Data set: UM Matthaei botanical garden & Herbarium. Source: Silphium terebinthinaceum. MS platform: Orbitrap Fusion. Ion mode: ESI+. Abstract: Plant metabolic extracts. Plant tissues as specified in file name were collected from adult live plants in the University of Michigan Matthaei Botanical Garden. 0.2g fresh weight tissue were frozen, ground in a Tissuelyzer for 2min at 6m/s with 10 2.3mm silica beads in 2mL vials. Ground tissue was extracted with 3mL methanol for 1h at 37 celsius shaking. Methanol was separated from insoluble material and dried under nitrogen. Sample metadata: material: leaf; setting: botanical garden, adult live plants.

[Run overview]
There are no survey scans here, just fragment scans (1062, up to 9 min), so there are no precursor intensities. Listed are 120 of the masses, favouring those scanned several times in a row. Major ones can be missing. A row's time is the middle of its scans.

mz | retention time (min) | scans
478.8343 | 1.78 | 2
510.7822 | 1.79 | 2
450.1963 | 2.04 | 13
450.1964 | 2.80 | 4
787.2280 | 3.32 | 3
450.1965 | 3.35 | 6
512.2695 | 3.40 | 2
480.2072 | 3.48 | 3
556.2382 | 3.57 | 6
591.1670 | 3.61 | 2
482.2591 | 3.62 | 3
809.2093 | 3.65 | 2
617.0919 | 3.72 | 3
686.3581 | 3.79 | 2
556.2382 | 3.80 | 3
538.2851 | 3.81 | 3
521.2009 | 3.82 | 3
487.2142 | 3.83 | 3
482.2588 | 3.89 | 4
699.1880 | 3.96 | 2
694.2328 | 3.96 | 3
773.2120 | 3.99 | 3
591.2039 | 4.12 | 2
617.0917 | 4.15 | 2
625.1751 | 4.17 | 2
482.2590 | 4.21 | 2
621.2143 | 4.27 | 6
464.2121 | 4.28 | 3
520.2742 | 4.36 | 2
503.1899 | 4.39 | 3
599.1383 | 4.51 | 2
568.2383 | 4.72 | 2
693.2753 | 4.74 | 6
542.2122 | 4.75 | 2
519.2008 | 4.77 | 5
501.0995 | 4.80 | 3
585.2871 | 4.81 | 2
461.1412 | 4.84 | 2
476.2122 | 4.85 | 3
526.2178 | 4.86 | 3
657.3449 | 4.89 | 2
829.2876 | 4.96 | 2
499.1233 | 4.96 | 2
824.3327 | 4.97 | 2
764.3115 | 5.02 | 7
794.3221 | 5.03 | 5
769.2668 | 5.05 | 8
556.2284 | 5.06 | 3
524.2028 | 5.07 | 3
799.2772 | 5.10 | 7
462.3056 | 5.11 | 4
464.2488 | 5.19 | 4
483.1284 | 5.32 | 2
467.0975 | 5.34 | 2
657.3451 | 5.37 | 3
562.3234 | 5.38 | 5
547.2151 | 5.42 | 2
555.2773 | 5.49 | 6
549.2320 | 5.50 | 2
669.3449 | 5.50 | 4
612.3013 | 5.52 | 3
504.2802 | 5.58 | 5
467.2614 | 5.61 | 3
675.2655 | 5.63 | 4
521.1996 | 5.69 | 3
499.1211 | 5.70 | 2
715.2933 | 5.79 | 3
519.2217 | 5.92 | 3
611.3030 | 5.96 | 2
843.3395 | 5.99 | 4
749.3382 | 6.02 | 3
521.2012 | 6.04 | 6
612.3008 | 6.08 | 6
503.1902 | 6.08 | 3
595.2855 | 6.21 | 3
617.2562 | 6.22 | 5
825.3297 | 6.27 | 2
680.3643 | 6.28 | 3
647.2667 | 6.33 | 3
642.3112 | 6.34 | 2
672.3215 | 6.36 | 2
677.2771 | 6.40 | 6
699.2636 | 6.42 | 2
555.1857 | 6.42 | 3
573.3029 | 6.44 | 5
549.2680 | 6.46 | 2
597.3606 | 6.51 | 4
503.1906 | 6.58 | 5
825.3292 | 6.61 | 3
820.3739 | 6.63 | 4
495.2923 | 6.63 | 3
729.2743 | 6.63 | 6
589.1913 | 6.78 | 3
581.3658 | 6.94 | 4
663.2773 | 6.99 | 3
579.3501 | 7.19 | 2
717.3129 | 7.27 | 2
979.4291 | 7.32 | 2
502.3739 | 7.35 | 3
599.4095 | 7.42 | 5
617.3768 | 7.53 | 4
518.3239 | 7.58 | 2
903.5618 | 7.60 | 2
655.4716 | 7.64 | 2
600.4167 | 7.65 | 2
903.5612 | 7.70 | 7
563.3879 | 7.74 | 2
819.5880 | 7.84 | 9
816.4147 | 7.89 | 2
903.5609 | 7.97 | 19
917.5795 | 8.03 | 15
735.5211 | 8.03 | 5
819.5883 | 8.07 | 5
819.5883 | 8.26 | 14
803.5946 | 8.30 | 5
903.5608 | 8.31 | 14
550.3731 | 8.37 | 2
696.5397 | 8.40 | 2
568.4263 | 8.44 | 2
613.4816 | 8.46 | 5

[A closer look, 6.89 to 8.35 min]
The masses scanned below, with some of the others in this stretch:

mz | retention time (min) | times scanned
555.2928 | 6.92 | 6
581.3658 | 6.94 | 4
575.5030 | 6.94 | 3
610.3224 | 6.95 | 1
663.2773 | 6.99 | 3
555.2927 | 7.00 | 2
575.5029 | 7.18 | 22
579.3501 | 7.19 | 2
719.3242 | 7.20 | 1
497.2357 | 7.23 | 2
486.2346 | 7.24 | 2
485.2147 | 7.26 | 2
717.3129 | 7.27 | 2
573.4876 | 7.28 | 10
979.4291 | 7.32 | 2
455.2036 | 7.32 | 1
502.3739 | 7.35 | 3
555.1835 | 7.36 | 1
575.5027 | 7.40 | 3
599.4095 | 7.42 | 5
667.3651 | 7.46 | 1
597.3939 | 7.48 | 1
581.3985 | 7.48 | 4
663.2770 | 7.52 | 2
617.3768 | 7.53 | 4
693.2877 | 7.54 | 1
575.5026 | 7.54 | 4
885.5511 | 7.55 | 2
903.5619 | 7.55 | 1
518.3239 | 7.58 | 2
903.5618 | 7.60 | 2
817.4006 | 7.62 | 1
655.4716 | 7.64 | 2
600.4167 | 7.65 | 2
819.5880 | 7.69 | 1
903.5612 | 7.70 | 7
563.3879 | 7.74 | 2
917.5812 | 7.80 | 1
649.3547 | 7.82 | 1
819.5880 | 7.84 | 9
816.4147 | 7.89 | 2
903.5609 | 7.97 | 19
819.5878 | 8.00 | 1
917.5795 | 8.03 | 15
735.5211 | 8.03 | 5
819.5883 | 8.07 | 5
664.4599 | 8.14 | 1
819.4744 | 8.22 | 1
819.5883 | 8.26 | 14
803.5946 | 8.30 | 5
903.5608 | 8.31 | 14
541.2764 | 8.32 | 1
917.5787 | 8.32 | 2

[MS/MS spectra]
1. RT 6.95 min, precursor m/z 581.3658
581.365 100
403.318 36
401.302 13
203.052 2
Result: Formula candidates: C30H54NaO9+ 0.09. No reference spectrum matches.

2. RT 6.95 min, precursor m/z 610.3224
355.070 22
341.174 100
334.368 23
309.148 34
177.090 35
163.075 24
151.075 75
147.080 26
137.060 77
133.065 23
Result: Low-mass fragments fit 137.060 C8H9O2+. No formula scored well. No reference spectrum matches.

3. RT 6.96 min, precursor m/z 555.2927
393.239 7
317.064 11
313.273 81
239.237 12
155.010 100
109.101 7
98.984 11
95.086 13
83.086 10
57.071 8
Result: Probably LPI 16:0, C25H49O12P, as [M+H-H2O]+.
Annotated peaks: 57.071 C4H9+; 83.086 C6H11+; 95.086 C7H11+; 98.984 H4O4P+; 109.101 C8H13+; 155.010 C3H8O5P+; 239.237 C16H31O+; 313.273 C19H37O3+; 317.064 C9H18O10P+; 393.239 C19H38O6P+

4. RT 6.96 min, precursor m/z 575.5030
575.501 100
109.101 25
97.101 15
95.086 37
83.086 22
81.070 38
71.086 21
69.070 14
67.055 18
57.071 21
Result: Likely formula C37H68O5 ([M+H-H2O]+, ion C37H67O4+).
Annotated peaks: 57.071 C4H9+; 67.055 C5H7+; 69.070 C5H9+; 71.086 C5H11+; 81.070 C6H9+; 83.086 C6H11+; 95.086 C7H11+; 97.101 C7H13+; 109.101 C8H13+; 575.501 C37H67O4+ (precursor)

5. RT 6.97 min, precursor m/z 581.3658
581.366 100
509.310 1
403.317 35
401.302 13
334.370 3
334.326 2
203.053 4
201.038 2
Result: Mass differences fit C6H12O6 to 401.302. Formula candidates: C30H54NaO9+ 0.15. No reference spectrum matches.

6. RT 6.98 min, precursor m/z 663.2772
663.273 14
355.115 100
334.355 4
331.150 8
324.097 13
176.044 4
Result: Formula candidates: C35H44NaO11+ 0.43. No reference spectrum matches.

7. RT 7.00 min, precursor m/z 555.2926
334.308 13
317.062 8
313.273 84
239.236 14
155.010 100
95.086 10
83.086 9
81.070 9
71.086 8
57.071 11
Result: Probably LPI 16:0, C25H49O12P, as [M+H-H2O]+.
Annotated peaks: 57.071 C4H9+; 71.086 C5H11+; 81.070 C6H9+; 83.086 C6H11+; 95.086 C7H11+; 155.010 C3H8O5P+; 239.236 C16H31O+; 313.273 C19H37O3+

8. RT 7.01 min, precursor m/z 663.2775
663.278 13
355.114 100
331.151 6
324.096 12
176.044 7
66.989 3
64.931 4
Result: Formula candidates: C35H44NaO11+ 0.19. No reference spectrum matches.

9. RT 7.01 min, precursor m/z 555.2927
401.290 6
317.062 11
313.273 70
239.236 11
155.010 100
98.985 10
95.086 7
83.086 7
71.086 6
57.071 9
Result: Probably LPI 16:0, C25H49O12P, as [M+H-H2O]+.
Annotated peaks: 57.071 C4H9+; 71.086 C5H11+; 83.086 C6H11+; 95.086 C7H11+; 98.985 H4O4P+; 155.010 C3H8O5P+; 239.236 C16H31O+; 313.273 C19H37O3+; 317.062 C9H18O10P+; 401.290 C22H41O6+

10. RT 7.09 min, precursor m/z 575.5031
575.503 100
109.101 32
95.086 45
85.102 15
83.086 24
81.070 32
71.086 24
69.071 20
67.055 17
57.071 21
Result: Likely formula C37H68O5 ([M+H-H2O]+, ion C37H67O4+).
Annotated peaks: 57.071 C4H9+; 67.055 C5H7+; 69.071 C5H9+; 71.086 C5H11+; 81.070 C6H9+; 83.086 C6H11+; 85.102 C6H13+; 95.086 C7H11+; 109.101 C8H13+; 575.503 C37H67O4+ (precursor)

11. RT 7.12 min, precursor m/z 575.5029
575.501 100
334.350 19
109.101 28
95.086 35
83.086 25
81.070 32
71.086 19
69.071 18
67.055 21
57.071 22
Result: Likely formula C37H68O5 ([M+H-H2O]+, ion C37H67O4+).
Annotated peaks: 57.071 C4H9+; 67.055 C5H7+; 69.071 C5H9+; 71.086 C5H11+; 81.070 C6H9+; 83.086 C6H11+; 95.086 C7H11+; 109.101 C8H13+; 575.501 C37H67O4+ (precursor)

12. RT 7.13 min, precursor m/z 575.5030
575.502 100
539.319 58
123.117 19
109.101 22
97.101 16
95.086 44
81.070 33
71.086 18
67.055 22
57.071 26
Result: Composition C37H67O4+; not identified further.
Annotated peaks: 57.071 C4H9+; 67.055 C5H7+; 71.086 C5H11+; 81.070 C6H9+; 95.086 C7H11+; 97.101 C7H13+; 109.101 C8H13+; 123.117 C9H15+; 575.502 C37H67O4+ (precursor)

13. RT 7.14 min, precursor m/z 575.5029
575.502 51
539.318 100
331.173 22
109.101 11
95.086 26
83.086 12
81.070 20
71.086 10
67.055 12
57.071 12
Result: Tentative composition C37H67O4+. A better scan would help confirm this.

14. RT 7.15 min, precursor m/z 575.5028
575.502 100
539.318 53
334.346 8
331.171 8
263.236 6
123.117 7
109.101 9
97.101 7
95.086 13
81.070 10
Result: Tentative composition C37H67O4+.

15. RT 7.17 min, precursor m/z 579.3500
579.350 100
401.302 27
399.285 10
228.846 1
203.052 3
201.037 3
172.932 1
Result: No formula scored well. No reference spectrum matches.

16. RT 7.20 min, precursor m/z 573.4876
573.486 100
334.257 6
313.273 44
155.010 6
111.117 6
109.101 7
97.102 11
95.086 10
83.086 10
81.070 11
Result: Tentative composition C37H65O4+.
Annotated peaks: 81.070 C6H9+; 83.086 C6H11+; 95.086 C7H11+; 97.102 C7H13+; 109.101 C8H13+; 111.117 C8H15+; 313.273 C19H37O3+; 573.486 C37H65O4+ (precursor)

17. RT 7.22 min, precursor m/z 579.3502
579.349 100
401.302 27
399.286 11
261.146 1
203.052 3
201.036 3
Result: Tentative composition C27H56KO10+. This ion alone may not settle the call.

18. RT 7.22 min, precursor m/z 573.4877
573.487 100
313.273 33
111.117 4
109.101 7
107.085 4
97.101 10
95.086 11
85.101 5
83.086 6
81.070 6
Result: Tentative composition C37H65O4+.
Annotated peaks: 81.070 C6H9+; 83.086 C6H11+; 85.101 C6H13+; 95.086 C7H11+; 97.101 C7H13+; 107.085 C8H11+; 109.101 C8H13+; 111.117 C8H15+; 313.273 C19H37O3+; 573.487 C37H65O4+ (precursor)

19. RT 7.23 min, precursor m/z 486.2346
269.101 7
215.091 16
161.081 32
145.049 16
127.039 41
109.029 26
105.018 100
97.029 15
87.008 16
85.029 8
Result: Low-mass fragments fit 161.081 C7H13O4+, 145.049 C6H9O4+, 127.039 C6H7O3+, 109.029 C6H5O2+, 105.018 C3H5O4+, 97.029 C5H5O2+, 87.008 C3H3O3+, 85.029 C4H5O2+. No formula scored well. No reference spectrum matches.

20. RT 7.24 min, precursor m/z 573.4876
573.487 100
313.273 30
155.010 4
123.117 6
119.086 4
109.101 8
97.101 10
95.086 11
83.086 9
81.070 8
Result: Tentative composition C37H65O4+.
Annotated peaks: 81.070 C6H9+; 83.086 C6H11+; 95.086 C7H11+; 97.101 C7H13+; 109.101 C8H13+; 119.086 C9H11+; 123.117 C9H15+; 313.273 C19H37O3+; 573.487 C37H65O4+ (precursor)

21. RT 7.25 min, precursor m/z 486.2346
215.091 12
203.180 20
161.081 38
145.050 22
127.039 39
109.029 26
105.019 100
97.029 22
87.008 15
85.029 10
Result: Low-mass fragments fit 161.081 C7H13O4+, 145.050 C6H9O4+, 127.039 C6H7O3+, 109.029 C6H5O2+, 105.019 C3H5O4+, 97.029 C5H5O2+. No formula scored well. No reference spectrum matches.

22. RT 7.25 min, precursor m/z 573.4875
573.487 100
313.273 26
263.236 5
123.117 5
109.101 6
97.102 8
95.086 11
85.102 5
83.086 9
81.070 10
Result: Tentative composition C37H65O4+.
Annotated peaks: 81.070 C6H9+; 83.086 C6H11+; 85.102 C6H13+; 95.086 C7H11+; 97.102 C7H13+; 109.101 C8H13+; 123.117 C9H15+; 263.236 C18H31O+; 313.273 C19H37O3+; 573.487 C37H65O4+ (precursor)

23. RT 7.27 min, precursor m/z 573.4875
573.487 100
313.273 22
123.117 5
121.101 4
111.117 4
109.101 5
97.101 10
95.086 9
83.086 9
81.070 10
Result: Tentative composition C37H65O4+.
Annotated peaks: 81.070 C6H9+; 83.086 C6H11+; 95.086 C7H11+; 97.101 C7H13+; 109.101 C8H13+; 111.117 C8H15+; 121.101 C9H13+; 123.117 C9H15+; 313.273 C19H37O3+; 573.487 C37H65O4+ (precursor)

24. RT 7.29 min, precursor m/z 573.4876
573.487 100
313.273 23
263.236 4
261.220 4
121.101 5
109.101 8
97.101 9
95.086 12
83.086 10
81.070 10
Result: Tentative composition C37H65O4+.
Annotated peaks: 81.070 C6H9+; 83.086 C6H11+; 95.086 C7H11+; 97.101 C7H13+; 109.101 C8H13+; 121.101 C9H13+; 263.236 C18H31O+; 313.273 C19H37O3+; 573.487 C37H65O4+ (precursor)

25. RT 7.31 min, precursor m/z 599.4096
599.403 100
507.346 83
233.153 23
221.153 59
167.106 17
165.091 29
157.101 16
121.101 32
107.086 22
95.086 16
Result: Formula candidates: C40H55O4+ 0.80. Top candidate: [M+H]+ of C40H54O4. Under C40H55O4+: fragment formulas: 507.346 C33H47O4+, 233.153 C15H21O2+, 221.153 C14H21O2+, 167.106 C10H15O2+, 165.091 C10H13O2+, 157.101 C12H13+, 121.101 C9H13+, 107.086 C8H11+, 95.086 C7H11+. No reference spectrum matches. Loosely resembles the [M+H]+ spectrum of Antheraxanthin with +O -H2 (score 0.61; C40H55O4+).

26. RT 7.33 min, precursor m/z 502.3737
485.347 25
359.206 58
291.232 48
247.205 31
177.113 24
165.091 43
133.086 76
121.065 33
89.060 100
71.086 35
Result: Likely formula C27H48O7 ([M+NH4]+, ion C27H52NO7+). Likely class: Benzene and substituted derivatives.
Annotated peaks: 71.086 C5H11+; 121.065 C8H9O+; 165.091 C10H13O2+; 247.205 C17H27O+; 359.206 C18H31O7+; 485.347 C27H49O7+ (NH3 lost)
Structure candidates for C27H48O7 [M+NH4]+, most likely first: CCCCCCC(C)(C)c1ccc(OCCOCCOCCOCCOCCOCCO)cc1, p=0.21; CCCCCCCCCc1ccc(OCCOCCOCCOCCOCCOCCO)cc1, p=0.14; none of these, p=0.65

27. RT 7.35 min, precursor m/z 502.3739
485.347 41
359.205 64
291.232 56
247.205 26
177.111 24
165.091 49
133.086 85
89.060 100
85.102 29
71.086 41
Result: Likely formula C27H48O7 ([M+NH4]+, ion C27H52NO7+). Likely class: Benzene and substituted derivatives.
Annotated peaks: 71.086 C5H11+; 85.102 C6H13+; 165.091 C10H13O2+; 247.205 C17H27O+; 359.205 C18H31O7+; 485.347 C27H49O7+ (NH3 lost)
Structure candidates for C27H48O7 [M+NH4]+, most likely first: CCCCCCC(C)(C)c1ccc(OCCOCCOCCOCCOCCOCCO)cc1, p=0.21; CCCCCCCCCc1ccc(OCCOCCOCCOCCOCCOCCO)cc1, p=0.14; none of these, p=0.65

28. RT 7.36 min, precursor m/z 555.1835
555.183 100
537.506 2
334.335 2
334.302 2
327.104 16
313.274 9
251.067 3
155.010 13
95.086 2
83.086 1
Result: Low-mass fragments fit 95.086 C7H11+, 83.086 C6H11+. No formula scored well. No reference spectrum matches.

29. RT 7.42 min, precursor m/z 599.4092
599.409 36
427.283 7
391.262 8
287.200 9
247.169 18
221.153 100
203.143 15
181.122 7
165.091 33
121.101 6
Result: Tentative composition C40H55O4+.
Annotated peaks: 121.101 C9H13+; 165.091 C10H13O2+; 181.122 C11H17O2+; 203.143 C14H19O+; 221.153 C14H21O2+; 247.169 C16H23O2+; 287.200 C19H27O2+; 391.262 C27H35O2+; 427.283 C27H39O4+; 599.409 C40H55O4+ (precursor)

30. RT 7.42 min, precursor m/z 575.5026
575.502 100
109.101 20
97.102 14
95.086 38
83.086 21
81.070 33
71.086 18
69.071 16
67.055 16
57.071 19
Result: Likely formula C37H68O5 ([M+H-H2O]+, ion C37H67O4+).
Annotated peaks: 57.071 C4H9+; 67.055 C5H7+; 69.071 C5H9+; 71.086 C5H11+; 81.070 C6H9+; 83.086 C6H11+; 95.086 C7H11+; 97.102 C7H13+; 109.101 C8H13+; 575.502 C37H67O4+ (precursor)

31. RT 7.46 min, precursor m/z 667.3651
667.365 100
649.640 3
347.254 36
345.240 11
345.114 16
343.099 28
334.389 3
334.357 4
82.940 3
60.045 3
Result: No formula scored well. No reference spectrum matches.

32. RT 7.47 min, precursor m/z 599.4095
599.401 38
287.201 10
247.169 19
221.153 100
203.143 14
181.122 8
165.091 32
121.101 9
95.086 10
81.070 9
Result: Tentative composition C40H55O4+.
Annotated peaks: 81.070 C6H9+; 95.086 C7H11+; 121.101 C9H13+; 165.091 C10H13O2+; 181.122 C11H17O2+; 203.143 C14H19O+; 221.153 C14H21O2+; 247.169 C16H23O2+; 287.201 C19H27O2+

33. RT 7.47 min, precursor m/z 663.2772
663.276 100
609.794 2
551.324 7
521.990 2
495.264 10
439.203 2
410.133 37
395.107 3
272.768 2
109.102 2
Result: Likely formula C32H48O12 ([M+K]+, ion C32H48KO12+). This ion alone may not settle the call.
Annotated peaks: 410.133 C18H27KO8+•; 663.276 C32H48KO12+ (precursor)

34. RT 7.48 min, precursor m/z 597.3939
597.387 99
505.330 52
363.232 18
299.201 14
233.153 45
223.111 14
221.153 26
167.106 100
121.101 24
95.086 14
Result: Formula candidates: C40H53O4+ 0.83. Top candidate: [M+H]+ of C40H52O4. Under C40H53O4+: fragments: 505.330 C33H45O4+, 363.232 C25H31O2+, 299.201 C20H27O2+, 233.153 C15H21O2+, 223.111 C16H15O+, 221.153 C14H21O2+, 167.106 C10H15O2+, 121.101 C9H13+, 95.086 C7H11+. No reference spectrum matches.

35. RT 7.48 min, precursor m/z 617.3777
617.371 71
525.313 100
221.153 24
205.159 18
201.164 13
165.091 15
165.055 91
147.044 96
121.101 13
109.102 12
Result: Low-mass fragments fit 165.091 C10H13O2+, 121.101 C9H13+, 109.102 C8H13+. No formula scored well. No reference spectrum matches.

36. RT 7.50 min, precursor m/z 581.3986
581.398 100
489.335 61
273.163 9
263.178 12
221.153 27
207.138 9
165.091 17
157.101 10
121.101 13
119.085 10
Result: Likely formula C40H52O3 ([M+H]+, ion C40H53O3+). Likely class: Prenol lipids.
Annotated peaks: 119.085 C9H11+; 121.101 C9H13+; 157.101 C12H13+; 165.091 C10H13O2+; 207.138 C13H19O2+; 221.153 C14H21O2+; 263.178 C20H23+; 273.163 C21H21+; 489.335 C33H45O3+ (C7H8 lost); 581.398 C40H53O3+ (precursor)

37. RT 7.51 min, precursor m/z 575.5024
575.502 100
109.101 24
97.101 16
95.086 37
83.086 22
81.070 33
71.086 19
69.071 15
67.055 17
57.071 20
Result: Likely formula C37H68O5 ([M+H-H2O]+, ion C37H67O4+).
Annotated peaks: 57.071 C4H9+; 67.055 C5H7+; 69.071 C5H9+; 71.086 C5H11+; 81.070 C6H9+; 83.086 C6H11+; 95.086 C7H11+; 97.101 C7H13+; 109.101 C8H13+; 575.502 C37H67O4+ (precursor)

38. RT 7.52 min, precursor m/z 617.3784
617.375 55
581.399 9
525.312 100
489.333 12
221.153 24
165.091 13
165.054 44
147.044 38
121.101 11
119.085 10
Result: Low-mass fragments fit 121.101 C9H13+, 119.085 C9H11+. No formula scored well. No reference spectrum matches.

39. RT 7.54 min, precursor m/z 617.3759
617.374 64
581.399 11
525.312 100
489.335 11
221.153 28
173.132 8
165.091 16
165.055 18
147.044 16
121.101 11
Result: Low-mass fragments fit 173.132 C13H17+, 121.101 C9H13+. No formula scored well. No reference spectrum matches.

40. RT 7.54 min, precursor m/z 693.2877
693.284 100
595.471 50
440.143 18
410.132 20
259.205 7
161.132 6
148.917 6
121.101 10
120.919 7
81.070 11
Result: Low-mass fragments fit 121.101 C9H13+, 81.070 C6H9+. No formula scored well. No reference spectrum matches.

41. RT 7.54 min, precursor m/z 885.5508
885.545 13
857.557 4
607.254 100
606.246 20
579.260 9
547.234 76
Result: Tentatively Pheophytin-b, C=Cc1c(C)c2cc3nc(c4c5[nH]c(cc6nc(cc1[nH]2)C(C=O)=C6CC)c(C)c5C(=O)C4C(=O)OC)C(CCC(=O)OCC=C(C)CCCC(C)CCCC(C)CCCC(C)C)C3C or a related isomer (C55H72N4O6, [M+H]+). Likely class: Tetrapyrroles and derivatives.
Annotated peaks: 547.234 C33H31N4O4+; 579.260 C34H35N4O5+; 606.246 C35H34N4O6+•; 607.254 C35H35N4O6+; 885.545 C55H73N4O6+ (precursor)

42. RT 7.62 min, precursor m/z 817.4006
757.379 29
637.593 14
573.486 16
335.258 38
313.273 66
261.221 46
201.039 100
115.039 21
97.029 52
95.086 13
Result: Mass differences fit C2H4O2 to 757.379. Low-mass fragments fit 115.039 C5H7O3+, 97.029 C5H5O2+, 95.086 C7H11+. No formula scored well. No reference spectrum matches.

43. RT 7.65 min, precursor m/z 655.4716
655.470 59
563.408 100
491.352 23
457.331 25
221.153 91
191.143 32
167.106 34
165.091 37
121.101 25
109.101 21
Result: Formula candidates: C44H63O4+ 0.57. Top candidate: [M+H]+ of C44H62O4. Under C44H63O4+: assigned product ions: 563.408 C37H55O4+, 491.352 C33H47O3+, 457.331 C29H45O4+, 221.153 C14H21O2+, 191.143 C13H19O+, 167.106 C10H15O2+, 165.091 C10H13O2+, 121.101 C9H13+, 109.101 C8H13+. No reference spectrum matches.

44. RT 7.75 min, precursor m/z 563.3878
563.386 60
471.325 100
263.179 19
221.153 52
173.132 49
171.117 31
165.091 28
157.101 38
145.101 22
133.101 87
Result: Likely formula C40H50O2 ([M+H]+, ion C40H51O2+). Likely class: Prenol lipids.
Annotated peaks: 133.101 C10H13+; 145.101 C11H13+; 157.101 C12H13+; 165.091 C10H13O2+; 171.117 C13H15+; 173.132 C13H17+; 221.153 C14H21O2+; 263.179 C20H23+; 471.325 C33H43O2+ (C7H8 lost); 563.386 C40H51O2+ (precursor)

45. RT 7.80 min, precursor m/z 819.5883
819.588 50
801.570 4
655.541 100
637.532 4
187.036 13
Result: Tentative composition C53H80NaO5+.
Annotated peaks: 187.036 C9H8NaO3+; 655.541 C44H72NaO2+; 819.588 C53H80NaO5+ (precursor)

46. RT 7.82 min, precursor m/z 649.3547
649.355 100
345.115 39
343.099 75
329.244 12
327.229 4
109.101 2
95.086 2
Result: Formula candidates: C33H54NaO11+ 0.33. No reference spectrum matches.

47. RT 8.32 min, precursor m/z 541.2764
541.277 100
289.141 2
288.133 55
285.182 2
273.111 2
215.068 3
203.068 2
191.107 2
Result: No formula scored well. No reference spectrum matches.

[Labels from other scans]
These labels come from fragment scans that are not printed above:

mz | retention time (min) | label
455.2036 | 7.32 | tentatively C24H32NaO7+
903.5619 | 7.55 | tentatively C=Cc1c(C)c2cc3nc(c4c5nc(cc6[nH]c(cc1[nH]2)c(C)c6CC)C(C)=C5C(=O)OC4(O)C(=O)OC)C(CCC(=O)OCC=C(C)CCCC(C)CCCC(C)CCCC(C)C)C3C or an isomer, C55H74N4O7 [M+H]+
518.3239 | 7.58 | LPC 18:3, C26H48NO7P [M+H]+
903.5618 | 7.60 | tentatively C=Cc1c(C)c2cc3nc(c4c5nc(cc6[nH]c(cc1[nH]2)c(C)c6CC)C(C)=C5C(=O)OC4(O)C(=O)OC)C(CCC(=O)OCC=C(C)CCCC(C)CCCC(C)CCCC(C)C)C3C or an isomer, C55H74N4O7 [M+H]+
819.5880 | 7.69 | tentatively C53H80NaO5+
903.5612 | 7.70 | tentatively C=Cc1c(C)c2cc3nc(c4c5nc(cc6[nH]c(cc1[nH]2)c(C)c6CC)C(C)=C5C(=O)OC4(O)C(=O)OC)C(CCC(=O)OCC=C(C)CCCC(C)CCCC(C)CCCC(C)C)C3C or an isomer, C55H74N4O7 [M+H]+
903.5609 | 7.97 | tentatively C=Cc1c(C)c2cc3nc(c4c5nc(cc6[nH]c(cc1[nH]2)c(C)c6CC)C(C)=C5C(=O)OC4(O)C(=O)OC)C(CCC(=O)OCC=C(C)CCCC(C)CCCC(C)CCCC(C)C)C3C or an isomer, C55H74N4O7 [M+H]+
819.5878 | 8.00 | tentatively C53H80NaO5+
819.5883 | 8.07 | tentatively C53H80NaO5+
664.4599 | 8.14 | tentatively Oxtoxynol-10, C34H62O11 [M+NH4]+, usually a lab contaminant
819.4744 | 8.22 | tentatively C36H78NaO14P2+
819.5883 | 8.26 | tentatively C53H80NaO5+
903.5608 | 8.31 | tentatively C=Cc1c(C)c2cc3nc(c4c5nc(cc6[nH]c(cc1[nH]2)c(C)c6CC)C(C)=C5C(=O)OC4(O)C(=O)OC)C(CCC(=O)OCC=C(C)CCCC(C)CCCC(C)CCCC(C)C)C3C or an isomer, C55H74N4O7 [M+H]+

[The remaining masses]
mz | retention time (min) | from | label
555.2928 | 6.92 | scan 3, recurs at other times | likely LPI 16:0, C25H49O12P [M+H-H2O]+ (perhaps background, or a peak's tail)
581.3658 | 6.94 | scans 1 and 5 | unknown
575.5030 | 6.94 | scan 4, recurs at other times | probably C37H68O5 [M+H-H2O]+ (perhaps background, or a peak's tail)
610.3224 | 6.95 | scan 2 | unknown
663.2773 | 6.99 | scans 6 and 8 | unknown
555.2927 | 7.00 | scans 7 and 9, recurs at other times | likely LPI 16:0, C25H49O12P [M+H-H2O]+ (perhaps background, or a peak's tail)
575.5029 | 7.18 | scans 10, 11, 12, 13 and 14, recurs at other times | probably C37H68O5 [M+H-H2O]+ (perhaps background, or a peak's tail)
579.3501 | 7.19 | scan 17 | tentatively C27H56KO10+
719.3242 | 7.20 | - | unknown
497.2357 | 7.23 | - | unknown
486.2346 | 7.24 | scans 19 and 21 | unknown
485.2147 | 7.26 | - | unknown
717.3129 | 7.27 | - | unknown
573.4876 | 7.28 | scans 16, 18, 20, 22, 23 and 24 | tentatively C37H65O4+
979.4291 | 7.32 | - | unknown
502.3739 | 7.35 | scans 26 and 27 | probably C27H48O7 [M+NH4]+
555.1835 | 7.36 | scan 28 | unknown
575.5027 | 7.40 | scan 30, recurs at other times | probably C37H68O5 [M+H-H2O]+ (perhaps background, or a peak's tail)
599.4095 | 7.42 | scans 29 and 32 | tentatively C40H55O4+
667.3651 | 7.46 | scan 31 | unknown
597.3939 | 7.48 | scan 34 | unknown
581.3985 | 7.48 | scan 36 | probably C40H52O3 [M+H]+
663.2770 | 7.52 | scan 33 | probably C32H48O12 [M+K]+
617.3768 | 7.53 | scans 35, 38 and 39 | unknown
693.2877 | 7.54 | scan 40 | unknown
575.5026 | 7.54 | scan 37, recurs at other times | probably C37H68O5 [M+H-H2O]+ (perhaps background, or a peak's tail)
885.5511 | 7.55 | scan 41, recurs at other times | tentatively Pheophytin-b or an isomer, C55H72N4O6 [M+H]+ (perhaps background, or a peak's tail)
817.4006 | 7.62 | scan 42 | unknown
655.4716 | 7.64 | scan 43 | unknown
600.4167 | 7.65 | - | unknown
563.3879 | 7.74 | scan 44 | probably C40H50O2 [M+H]+
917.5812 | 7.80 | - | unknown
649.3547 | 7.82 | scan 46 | unknown
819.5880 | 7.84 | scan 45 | tentatively C53H80NaO5+
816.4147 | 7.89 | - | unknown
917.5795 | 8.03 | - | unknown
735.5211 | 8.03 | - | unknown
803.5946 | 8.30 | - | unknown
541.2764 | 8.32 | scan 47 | unknown
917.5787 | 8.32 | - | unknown